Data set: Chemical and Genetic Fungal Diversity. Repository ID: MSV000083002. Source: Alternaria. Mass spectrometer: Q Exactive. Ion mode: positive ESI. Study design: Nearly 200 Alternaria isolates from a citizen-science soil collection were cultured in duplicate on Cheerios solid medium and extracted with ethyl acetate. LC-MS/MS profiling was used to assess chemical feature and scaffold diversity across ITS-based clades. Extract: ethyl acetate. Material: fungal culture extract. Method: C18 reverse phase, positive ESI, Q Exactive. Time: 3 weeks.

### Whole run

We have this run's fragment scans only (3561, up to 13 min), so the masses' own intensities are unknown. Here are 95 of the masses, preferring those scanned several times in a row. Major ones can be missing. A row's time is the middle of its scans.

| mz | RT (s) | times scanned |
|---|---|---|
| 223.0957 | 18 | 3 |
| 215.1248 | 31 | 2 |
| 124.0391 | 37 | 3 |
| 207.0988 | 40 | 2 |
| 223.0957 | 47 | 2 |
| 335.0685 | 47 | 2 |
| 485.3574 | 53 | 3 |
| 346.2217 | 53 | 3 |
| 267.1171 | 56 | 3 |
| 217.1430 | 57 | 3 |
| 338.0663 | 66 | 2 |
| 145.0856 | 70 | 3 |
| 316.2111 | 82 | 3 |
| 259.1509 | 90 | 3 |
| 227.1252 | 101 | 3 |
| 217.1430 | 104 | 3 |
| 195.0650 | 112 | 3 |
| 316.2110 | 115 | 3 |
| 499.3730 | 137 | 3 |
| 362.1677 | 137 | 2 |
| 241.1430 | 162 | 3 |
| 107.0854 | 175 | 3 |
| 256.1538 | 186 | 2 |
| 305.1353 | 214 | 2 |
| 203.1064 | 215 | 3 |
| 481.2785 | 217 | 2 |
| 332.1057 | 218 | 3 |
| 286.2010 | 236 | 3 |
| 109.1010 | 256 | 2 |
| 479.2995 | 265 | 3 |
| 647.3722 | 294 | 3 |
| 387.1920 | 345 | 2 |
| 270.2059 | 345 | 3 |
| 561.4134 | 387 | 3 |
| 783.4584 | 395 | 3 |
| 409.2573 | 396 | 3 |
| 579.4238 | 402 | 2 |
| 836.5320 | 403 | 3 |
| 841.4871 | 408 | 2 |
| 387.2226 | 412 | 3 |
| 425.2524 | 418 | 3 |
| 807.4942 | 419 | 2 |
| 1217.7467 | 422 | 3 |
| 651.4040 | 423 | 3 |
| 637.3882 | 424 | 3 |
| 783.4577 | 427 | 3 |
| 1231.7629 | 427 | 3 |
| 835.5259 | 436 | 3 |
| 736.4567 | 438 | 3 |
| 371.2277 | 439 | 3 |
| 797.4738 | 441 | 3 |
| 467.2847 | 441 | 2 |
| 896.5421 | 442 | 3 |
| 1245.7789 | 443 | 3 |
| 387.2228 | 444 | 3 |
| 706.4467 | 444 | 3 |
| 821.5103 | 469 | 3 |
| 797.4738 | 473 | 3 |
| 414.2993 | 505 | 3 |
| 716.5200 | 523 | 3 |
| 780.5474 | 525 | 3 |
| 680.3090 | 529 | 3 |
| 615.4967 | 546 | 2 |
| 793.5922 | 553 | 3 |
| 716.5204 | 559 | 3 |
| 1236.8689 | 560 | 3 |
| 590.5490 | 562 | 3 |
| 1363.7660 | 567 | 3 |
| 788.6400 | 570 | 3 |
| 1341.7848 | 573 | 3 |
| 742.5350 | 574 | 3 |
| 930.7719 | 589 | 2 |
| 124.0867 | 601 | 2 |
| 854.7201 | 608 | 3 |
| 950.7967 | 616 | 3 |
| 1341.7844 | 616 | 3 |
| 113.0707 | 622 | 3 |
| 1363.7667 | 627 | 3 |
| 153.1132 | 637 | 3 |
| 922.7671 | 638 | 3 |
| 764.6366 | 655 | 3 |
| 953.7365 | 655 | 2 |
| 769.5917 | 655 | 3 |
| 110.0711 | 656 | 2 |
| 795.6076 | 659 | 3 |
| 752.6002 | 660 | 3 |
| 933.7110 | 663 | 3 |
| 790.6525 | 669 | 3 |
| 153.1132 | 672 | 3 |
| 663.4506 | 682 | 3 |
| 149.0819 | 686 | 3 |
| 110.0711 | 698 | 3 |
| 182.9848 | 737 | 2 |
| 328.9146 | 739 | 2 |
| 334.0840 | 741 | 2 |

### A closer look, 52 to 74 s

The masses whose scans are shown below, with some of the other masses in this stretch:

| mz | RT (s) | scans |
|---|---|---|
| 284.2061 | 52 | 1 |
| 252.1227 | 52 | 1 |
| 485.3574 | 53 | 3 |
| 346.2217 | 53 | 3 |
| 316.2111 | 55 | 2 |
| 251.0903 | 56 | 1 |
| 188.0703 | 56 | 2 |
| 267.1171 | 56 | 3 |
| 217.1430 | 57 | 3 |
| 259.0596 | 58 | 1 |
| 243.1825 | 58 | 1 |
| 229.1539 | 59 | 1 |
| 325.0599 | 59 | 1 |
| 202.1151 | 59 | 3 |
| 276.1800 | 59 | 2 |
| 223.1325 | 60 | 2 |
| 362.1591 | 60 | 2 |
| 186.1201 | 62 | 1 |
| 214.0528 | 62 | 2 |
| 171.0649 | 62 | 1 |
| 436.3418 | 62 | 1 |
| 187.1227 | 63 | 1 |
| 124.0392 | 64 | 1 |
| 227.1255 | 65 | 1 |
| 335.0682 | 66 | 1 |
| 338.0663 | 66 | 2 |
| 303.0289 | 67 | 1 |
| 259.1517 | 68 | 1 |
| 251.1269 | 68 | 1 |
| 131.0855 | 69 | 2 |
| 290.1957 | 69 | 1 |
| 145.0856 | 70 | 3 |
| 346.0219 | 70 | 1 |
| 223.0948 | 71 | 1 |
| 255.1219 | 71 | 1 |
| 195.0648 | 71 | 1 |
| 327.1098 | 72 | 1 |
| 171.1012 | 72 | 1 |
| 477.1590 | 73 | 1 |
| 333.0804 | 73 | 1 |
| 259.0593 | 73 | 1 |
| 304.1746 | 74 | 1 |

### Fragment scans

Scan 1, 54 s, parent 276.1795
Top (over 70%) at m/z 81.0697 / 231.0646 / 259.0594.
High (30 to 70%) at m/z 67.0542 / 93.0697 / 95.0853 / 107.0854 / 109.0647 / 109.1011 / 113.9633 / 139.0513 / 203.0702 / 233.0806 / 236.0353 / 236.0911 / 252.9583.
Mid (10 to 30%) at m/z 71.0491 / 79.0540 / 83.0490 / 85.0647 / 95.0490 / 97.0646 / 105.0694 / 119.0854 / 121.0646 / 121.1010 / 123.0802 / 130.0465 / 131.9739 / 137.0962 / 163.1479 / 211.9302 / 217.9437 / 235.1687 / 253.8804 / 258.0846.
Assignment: By mass alone: 163.1479 C12H19+, 119.0854 C9H11+, 109.1011 C8H13+, 107.0854 C8H11+, 105.0694 C8H9+, 97.0646 C6H9O+, 95.0853 C7H11+, 93.0697 C7H9+, 85.0647 C5H9O+, 83.0490 C5H7O+, 81.0697 C6H9+, 79.0540 C6H7+, 71.0491 C4H7O+, 67.0542 C5H7+.

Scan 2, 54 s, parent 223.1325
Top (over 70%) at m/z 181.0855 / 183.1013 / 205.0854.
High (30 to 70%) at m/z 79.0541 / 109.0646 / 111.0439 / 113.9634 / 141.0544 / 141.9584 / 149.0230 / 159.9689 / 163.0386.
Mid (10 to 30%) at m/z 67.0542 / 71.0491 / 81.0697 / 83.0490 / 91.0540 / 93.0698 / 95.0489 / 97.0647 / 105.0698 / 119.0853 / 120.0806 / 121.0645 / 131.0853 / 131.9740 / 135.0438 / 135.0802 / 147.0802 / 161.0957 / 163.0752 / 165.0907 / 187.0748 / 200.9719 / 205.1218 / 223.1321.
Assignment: Neutral losses: H2O to 205.1218, C3H6 to 181.0855. By mass alone: 141.0544 C7H9O3+, 135.0802 C9H11O+, 131.0853 C10H11+, 121.0645 C8H9O+, 119.0853 C9H11+, 111.0439 C6H7O2+, 109.0646 C7H9O+, 105.0698 C8H9+, 97.0647 C6H9O+, 95.0489 C6H7O+, 93.0698 C7H9+, 91.0540 C7H7+, 83.0490 C5H7O+, 81.0697 C6H9+, 79.0541 C6H7+, 71.0491 C4H7O+, 67.0542 C5H7+. Possible markers: 91.0540 (benzyl or tropylium).

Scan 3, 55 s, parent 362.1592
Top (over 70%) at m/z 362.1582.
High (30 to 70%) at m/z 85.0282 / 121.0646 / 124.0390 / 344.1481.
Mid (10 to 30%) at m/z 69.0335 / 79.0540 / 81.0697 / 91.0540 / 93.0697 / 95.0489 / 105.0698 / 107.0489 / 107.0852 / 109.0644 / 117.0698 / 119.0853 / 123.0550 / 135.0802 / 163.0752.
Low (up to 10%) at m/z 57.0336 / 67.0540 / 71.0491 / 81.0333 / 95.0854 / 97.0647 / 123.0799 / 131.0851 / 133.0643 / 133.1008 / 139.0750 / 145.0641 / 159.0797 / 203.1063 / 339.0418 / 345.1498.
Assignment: Likely formula C19H23NO6 ([M+H]+, ion C19H24NO6+). Estimated probability 0.79.
Peak assignments:
- 57.0336 C3H5O+
- 67.0540 C5H7+
- 69.0335 C4H5O+
- 71.0491 C4H7O+
- 79.0540 C6H7+
- 81.0333 C5H5O+
- 81.0697 C6H9+
- 85.0282 C4H5O2+
- 91.0540 C7H7+
- 93.0697 C7H9+
- 95.0489 C6H7O+
- 95.0854 C7H11+
- 97.0647 C6H9O+
- 105.0698 C8H9+
- 107.0489 C7H7O+
- 107.0852 C8H11+
- 109.0644 C7H9O+
- 117.0698 C9H9+
- 119.0853 C9H11+
- 121.0646 C8H9O+
- 123.0799 C8H11O+
- 124.0390 C6H6NO2+
- 131.0851 C10H11+
- 133.0643 C9H9O+
- 133.1008 C10H13+
- 135.0802 C9H11O+
- 139.0750 C8H11O2+
- 145.0641 C10H9O+
- 159.0797 C11H11O+
- 163.0752 C10H11O2+
- 203.1063 C13H15O2+
- 344.1481 C19H22NO5+ loss of H2O
- 362.1582 C19H24NO6+ (precursor)

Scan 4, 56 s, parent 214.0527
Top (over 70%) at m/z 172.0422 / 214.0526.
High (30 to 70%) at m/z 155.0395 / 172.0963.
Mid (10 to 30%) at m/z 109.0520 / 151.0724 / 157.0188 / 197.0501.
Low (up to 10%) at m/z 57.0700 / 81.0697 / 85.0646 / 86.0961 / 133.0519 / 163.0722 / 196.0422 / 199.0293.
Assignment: Likely formula C9H11NO3S ([M+H]+, ion C9H12NO3S+). Estimated probability 0.86.
Peak assignments:
- 57.0700 C4H9+
- 81.0697 C6H9+
- 85.0646 C5H9O+
- 109.0520 C6H7NO+•
- 155.0395 C7H9NOS+•
- 157.0188 C6H7NO2S+•
- 172.0422 C7H10NO2S+ loss of C2H2O
- 196.0422 C9H10NO2S+ loss of H2O
- 197.0501 C9H11NO2S+•
- 199.0293 C8H9NO3S+•
- 214.0526 C9H12NO3S+ (precursor)

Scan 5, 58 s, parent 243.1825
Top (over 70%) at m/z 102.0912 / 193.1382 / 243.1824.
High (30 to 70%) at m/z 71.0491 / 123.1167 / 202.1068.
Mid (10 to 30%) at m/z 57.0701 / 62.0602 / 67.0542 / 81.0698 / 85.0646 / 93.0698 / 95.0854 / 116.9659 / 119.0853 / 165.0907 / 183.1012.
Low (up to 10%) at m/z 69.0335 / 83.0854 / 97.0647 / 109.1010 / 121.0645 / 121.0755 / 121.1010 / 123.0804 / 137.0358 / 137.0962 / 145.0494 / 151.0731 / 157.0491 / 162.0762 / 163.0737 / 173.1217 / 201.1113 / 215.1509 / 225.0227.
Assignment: By mass alone: 123.1167 C9H15+, 121.0755 C7H9N2+, 119.0853 C9H11+, 109.1010 C8H13+, 102.0912 C5H12NO+, 95.0854 C7H11+, 93.0698 C7H9+, 83.0854 C6H11+, 81.0698 C6H9+, 67.0542 C5H7+, 62.0602 C2H8NO+, 57.0701 C4H9+.

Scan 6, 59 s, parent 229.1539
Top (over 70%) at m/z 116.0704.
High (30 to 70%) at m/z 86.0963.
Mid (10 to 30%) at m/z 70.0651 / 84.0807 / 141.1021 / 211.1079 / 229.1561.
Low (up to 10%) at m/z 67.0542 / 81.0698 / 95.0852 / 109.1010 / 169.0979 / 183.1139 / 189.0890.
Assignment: Likely formula C11H20N2O3 ([M+H]+, ion C11H21N2O3+). Estimated probability 0.91. Likely class: Carboxylic acids and derivatives.
Peak assignments:
- 67.0542 C5H7+
- 70.0651 C4H8N+
- 81.0698 C6H9+
- 84.0807 C5H10N+
- 86.0963 C5H12N+
- 95.0852 C7H11+
- 109.1010 C8H13+
- 116.0704 C5H10NO2+
- 141.1021 C7H13N2O+ loss of C4H8O2
- 229.1561 C11H21N2O3+ (precursor)

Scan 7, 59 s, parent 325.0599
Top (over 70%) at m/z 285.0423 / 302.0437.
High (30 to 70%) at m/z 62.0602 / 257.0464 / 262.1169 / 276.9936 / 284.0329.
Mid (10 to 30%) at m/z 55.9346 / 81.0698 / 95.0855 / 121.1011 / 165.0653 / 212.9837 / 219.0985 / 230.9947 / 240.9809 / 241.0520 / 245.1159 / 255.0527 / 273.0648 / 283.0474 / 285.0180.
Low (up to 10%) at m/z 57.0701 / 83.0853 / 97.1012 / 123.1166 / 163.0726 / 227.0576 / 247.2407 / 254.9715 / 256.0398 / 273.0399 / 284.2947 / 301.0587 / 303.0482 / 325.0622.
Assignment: Likely iron adduct ion: FeC13H19NO5+. Estimated probability 0.67.

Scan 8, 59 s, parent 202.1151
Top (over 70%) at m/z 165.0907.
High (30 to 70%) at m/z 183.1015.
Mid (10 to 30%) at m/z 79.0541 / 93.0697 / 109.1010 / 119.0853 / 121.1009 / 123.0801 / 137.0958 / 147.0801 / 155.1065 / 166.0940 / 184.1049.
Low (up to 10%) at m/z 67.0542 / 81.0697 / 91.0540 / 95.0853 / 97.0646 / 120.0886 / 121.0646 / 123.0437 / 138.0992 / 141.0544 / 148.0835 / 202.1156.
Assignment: Likely formula C10H16O4 ([M+H]+, ion C10H17O4+). The selected precursor is its M+1 isotope peak. Estimated probability 0.86.

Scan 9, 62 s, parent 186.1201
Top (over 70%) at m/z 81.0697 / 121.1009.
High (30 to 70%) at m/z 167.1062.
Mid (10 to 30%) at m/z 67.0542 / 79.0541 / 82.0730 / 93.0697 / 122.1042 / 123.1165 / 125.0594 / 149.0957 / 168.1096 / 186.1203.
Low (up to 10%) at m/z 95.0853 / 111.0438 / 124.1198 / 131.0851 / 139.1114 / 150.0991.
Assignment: Likely formula C10H16O3 ([M+H]+, ion C10H17O3+). The selected precursor is its M+1 isotope peak. Estimated probability 0.88.

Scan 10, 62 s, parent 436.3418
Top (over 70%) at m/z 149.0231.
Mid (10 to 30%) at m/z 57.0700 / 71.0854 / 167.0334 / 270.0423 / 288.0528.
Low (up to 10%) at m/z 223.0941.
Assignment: Likely formula C26H42O4 ([M+NH4]+, ion C26H46NO4+). Estimated probability 0.88. Likely class: Benzene and substituted derivatives.
Candidates for C26H42O4 [M+NH4]+, with the chance of each:
- Dinonyl phthalate, CCCCCCCCCOC(=O)c1ccccc1C(=O)OCCCCCCCCC, p=11%
- Octyl decyl phthalate, CCCCCCCCCCOC(=O)c1ccccc1C(=O)OCCCCCCCC, p=5%
- 1-O-heptyl 2-O-undecyl benzene-1,2-dicarboxylate, CCCCCCCCCCCOC(=O)c1ccccc1C(=O)OCCCCCCC, p=4%
- bis(2-ethylheptyl) benzene-1,2-dicarboxylate, CCCCCC(CC)COC(=O)c1ccccc1C(=O)OCC(CC)CCCCC, p=3%
- other, p=77%
Peak assignments:
- 57.0700 C4H9+
- 71.0854 C5H11+
- 149.0231 C8H5O3+
- 167.0334 C8H7O4+

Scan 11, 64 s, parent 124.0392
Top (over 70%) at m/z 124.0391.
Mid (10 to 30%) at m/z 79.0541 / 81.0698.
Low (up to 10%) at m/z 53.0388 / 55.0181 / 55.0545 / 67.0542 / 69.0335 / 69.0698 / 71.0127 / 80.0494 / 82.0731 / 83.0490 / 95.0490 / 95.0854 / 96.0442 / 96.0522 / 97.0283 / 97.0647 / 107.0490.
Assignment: Composition C6H6NO2+; not identified further.

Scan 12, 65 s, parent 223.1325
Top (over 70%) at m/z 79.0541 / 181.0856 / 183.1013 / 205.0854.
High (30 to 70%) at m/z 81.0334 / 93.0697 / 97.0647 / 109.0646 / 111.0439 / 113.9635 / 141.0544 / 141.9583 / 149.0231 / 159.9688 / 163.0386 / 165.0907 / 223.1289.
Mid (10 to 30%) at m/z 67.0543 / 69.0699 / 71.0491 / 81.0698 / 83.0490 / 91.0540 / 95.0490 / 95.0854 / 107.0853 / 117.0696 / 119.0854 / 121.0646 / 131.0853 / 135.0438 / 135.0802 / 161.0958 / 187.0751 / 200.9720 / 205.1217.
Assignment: Likely formula C13H18O3 ([M+H]+, ion C13H19O3+). Estimated probability 0.73.
Peak assignments:
- 67.0543 C5H7+
- 69.0699 C5H9+
- 71.0491 C4H7O+
- 79.0541 C6H7+
- 81.0334 C5H5O+
- 81.0698 C6H9+
- 83.0490 C5H7O+
- 91.0540 C7H7+
- 93.0697 C7H9+
- 95.0490 C6H7O+
- 95.0854 C7H11+
- 97.0647 C6H9O+
- 107.0853 C8H11+
- 109.0646 C7H9O+
- 111.0439 C6H7O2+
- 117.0696 C9H9+
- 119.0854 C9H11+
- 121.0646 C8H9O+
- 131.0853 C10H11+ loss of C3H8O3
- 135.0438 C8H7O2+ loss of C5H12O
- 135.0802 C9H11O+ loss of C4H8O2
- 141.0544 C7H9O3+ loss of C6H10
- 161.0958 C11H13O+ loss of C2H6O2
- 165.0907 C10H13O2+ loss of C3H6O
- 181.0856 C10H13O3+ loss of C3H6
- 183.1013 C10H15O3+ loss of C3H4
- 205.1217 C13H17O2+ loss of H2O

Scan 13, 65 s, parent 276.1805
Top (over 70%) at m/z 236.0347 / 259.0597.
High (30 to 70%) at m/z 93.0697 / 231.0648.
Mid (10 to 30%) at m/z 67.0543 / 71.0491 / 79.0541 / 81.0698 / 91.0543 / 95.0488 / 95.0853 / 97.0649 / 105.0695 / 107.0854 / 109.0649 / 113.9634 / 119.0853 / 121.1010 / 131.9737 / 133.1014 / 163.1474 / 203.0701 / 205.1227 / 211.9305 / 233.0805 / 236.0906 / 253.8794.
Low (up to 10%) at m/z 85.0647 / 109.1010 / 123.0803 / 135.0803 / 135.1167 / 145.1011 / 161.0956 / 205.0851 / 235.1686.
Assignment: By mass alone: 109.1010 C8H13+, 97.0649 C6H9O+, 95.0853 C7H11+, 85.0647 C5H9O+, 81.0698 C6H9+, 71.0491 C4H7O+, 67.0543 C5H7+.

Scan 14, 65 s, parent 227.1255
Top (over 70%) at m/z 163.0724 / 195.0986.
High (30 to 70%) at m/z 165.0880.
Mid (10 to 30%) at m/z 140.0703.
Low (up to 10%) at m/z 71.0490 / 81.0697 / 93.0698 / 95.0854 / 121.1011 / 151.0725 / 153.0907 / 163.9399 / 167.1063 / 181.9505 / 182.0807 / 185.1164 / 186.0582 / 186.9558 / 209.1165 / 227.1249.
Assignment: Neutral losses: CH4O to 195.0986. By mass alone: 71.0490 C4H7O+.

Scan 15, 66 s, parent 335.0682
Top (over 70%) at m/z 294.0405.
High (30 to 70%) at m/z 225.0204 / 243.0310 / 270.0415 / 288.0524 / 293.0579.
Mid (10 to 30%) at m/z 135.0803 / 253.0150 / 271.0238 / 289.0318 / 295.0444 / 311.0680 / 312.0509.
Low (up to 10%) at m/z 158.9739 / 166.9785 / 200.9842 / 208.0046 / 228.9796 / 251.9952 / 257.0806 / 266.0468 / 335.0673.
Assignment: Neutral losses: C2H2O to 293.0579. By mass alone: 135.0803 C9H11O+.

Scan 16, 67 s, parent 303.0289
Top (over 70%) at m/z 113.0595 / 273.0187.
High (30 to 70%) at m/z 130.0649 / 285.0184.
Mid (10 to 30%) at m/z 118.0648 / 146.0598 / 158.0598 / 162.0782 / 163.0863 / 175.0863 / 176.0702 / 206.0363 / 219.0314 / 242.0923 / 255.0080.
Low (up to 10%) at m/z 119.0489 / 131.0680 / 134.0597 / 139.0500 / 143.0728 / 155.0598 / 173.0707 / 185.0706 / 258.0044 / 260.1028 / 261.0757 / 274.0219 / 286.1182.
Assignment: Likely formula C12H12Cl2N2O3 ([M+H]+, ion C12H13Cl2N2O3+). Estimated probability 0.91.
Peak assignments:
- 113.0595 C6H9O2+
- 118.0648 C8H8N+
- 119.0489 C8H7O+
- 130.0649 C9H8N+
- 134.0597 C8H8NO+
- 139.0500 C6H7N2O2+
- 146.0598 C9H8NO+
- 155.0598 C10H7N2+
- 158.0598 C10H8NO+
- 162.0782 C9H10N2O+•
- 163.0863 C9H11N2O+
- 173.0707 C10H9N2O+
- 175.0863 C10H11N2O+
- 176.0702 C10H10NO2+
- 185.0706 C11H9N2O+
- 206.0363 C11H9ClNO+ loss of CH4ClNO2
- 219.0314 C11H8ClN2O+
- 255.0080 C11H9Cl2N2O+ loss of CH4O2
- 273.0187 C11H11Cl2N2O2+ loss of CH2O
- 285.0184 C12H11Cl2N2O2+ loss of H2O

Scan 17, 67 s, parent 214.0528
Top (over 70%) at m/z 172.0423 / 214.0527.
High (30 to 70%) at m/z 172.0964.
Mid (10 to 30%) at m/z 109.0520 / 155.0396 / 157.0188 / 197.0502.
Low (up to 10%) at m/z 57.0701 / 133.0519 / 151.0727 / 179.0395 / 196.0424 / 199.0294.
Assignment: Likely formula C9H11NO3S ([M+H]+, ion C9H12NO3S+). Estimated probability 0.86.
Peak assignments:
- 57.0701 C4H9+
- 109.0520 C6H7NO+•
- 155.0396 C7H9NOS+•
- 157.0188 C6H7NO2S+•
- 172.0423 C7H10NO2S+ loss of C2H2O
- 196.0424 C9H10NO2S+ loss of H2O
- 197.0502 C9H11NO2S+•
- 199.0294 C8H9NO3S+•
- 214.0527 C9H12NO3S+ (precursor)

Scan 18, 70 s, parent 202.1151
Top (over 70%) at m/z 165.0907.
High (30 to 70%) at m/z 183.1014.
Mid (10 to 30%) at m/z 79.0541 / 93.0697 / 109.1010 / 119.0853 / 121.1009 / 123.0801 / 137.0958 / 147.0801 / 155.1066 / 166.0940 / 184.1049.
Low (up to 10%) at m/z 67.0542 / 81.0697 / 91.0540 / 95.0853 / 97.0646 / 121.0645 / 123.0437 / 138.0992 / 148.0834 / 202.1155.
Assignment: Likely formula C10H16O4 ([M+H]+, ion C10H17O4+). The selected precursor is its M+1 isotope peak. Estimated probability 0.86.

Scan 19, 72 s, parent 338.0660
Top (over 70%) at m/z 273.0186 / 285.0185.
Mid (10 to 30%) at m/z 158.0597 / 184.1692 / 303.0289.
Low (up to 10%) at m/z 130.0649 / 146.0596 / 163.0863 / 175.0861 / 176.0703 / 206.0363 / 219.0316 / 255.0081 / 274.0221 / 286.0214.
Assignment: Likely formula C12H14Cl2N2O4 ([M+NH4]+, ion C12H18Cl2N3O4+). Estimated probability 0.86. Likely class: Benzene and substituted derivatives.
Candidates for C12H14Cl2N2O4 [M+NH4]+, with the chance of each:
- NC(=O)c1ccc(C(O)C(CO)NC(=O)C(Cl)Cl)cc1, p=18%
- O=CNc1ccc(C(O)C(CO)NC(=O)C(Cl)Cl)cc1 (in silico), p=12%
- other, p=70%
Peak assignments:
- 130.0649 C9H8N+
- 146.0596 C9H8NO+
- 158.0597 C10H8NO+
- 163.0863 C9H11N2O+
- 175.0861 C10H11N2O+
- 176.0703 C10H10NO2+
- 206.0363 C11H9ClNO+
- 219.0316 C11H8ClN2O+
- 255.0081 C11H9Cl2N2O+
- 273.0186 C11H11Cl2N2O2+
- 285.0185 C12H11Cl2N2O2+ loss of 2 H2O + NH3
- 303.0289 C12H13Cl2N2O3+ loss of H2O + NH3

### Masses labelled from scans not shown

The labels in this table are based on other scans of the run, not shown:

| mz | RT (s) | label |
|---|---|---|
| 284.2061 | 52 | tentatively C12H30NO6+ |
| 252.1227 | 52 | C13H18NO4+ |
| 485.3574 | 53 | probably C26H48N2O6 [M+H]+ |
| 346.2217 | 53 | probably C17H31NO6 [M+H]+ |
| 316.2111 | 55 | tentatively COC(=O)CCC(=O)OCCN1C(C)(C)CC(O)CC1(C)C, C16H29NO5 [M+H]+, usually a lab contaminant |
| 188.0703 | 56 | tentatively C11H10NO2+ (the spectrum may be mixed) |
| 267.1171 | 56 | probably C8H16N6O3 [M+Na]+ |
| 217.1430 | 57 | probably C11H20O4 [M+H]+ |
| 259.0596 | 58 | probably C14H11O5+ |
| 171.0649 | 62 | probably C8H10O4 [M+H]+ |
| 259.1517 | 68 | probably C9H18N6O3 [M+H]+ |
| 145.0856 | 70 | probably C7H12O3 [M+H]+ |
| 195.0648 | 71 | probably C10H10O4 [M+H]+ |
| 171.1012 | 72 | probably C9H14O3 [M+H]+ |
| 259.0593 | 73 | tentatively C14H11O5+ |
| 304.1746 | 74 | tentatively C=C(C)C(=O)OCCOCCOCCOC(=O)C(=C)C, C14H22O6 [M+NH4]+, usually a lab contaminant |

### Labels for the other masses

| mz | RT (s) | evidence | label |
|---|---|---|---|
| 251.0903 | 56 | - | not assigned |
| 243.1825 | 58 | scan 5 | not assigned |
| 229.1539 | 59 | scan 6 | probably C11H20N2O3 [M+H]+ |
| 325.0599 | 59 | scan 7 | probably an iron adduct ion |
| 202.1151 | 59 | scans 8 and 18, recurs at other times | perhaps an isotope peak of C10H17O4+ (perhaps background, or a peak's tail) |
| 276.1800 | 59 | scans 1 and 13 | not assigned |
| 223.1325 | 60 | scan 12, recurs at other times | probably C13H18O3 [M+H]+ (perhaps background, or a peak's tail) |
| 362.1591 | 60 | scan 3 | probably C19H23NO6 [M+H]+ |
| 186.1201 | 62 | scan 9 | perhaps an isotope peak of C10H17O3+ |
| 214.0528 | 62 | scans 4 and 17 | probably C9H11NO3S [M+H]+ |
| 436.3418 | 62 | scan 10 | probably C26H42O4 [M+NH4]+ |
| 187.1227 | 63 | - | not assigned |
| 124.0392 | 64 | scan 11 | probably C6H6NO2+ |
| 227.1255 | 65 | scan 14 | not assigned |
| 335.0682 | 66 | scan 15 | not assigned |
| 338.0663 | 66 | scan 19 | probably C12H14Cl2N2O4 [M+NH4]+ |
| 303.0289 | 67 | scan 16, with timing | probably [M+H-H2O]+ of the molecule that gives 338.0663 (C12H14Cl2N2O4) |
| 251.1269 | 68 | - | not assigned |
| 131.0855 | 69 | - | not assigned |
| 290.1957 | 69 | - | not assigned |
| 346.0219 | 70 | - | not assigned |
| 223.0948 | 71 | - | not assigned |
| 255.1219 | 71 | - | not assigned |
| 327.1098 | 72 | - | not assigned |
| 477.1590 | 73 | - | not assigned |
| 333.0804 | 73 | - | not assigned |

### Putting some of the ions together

- At 66 s, 2 masses probably come from one molecule, C12H14Cl2N2O4: 338.0663 [M+NH4]+ and 303.0289 [M+H-H2O]+.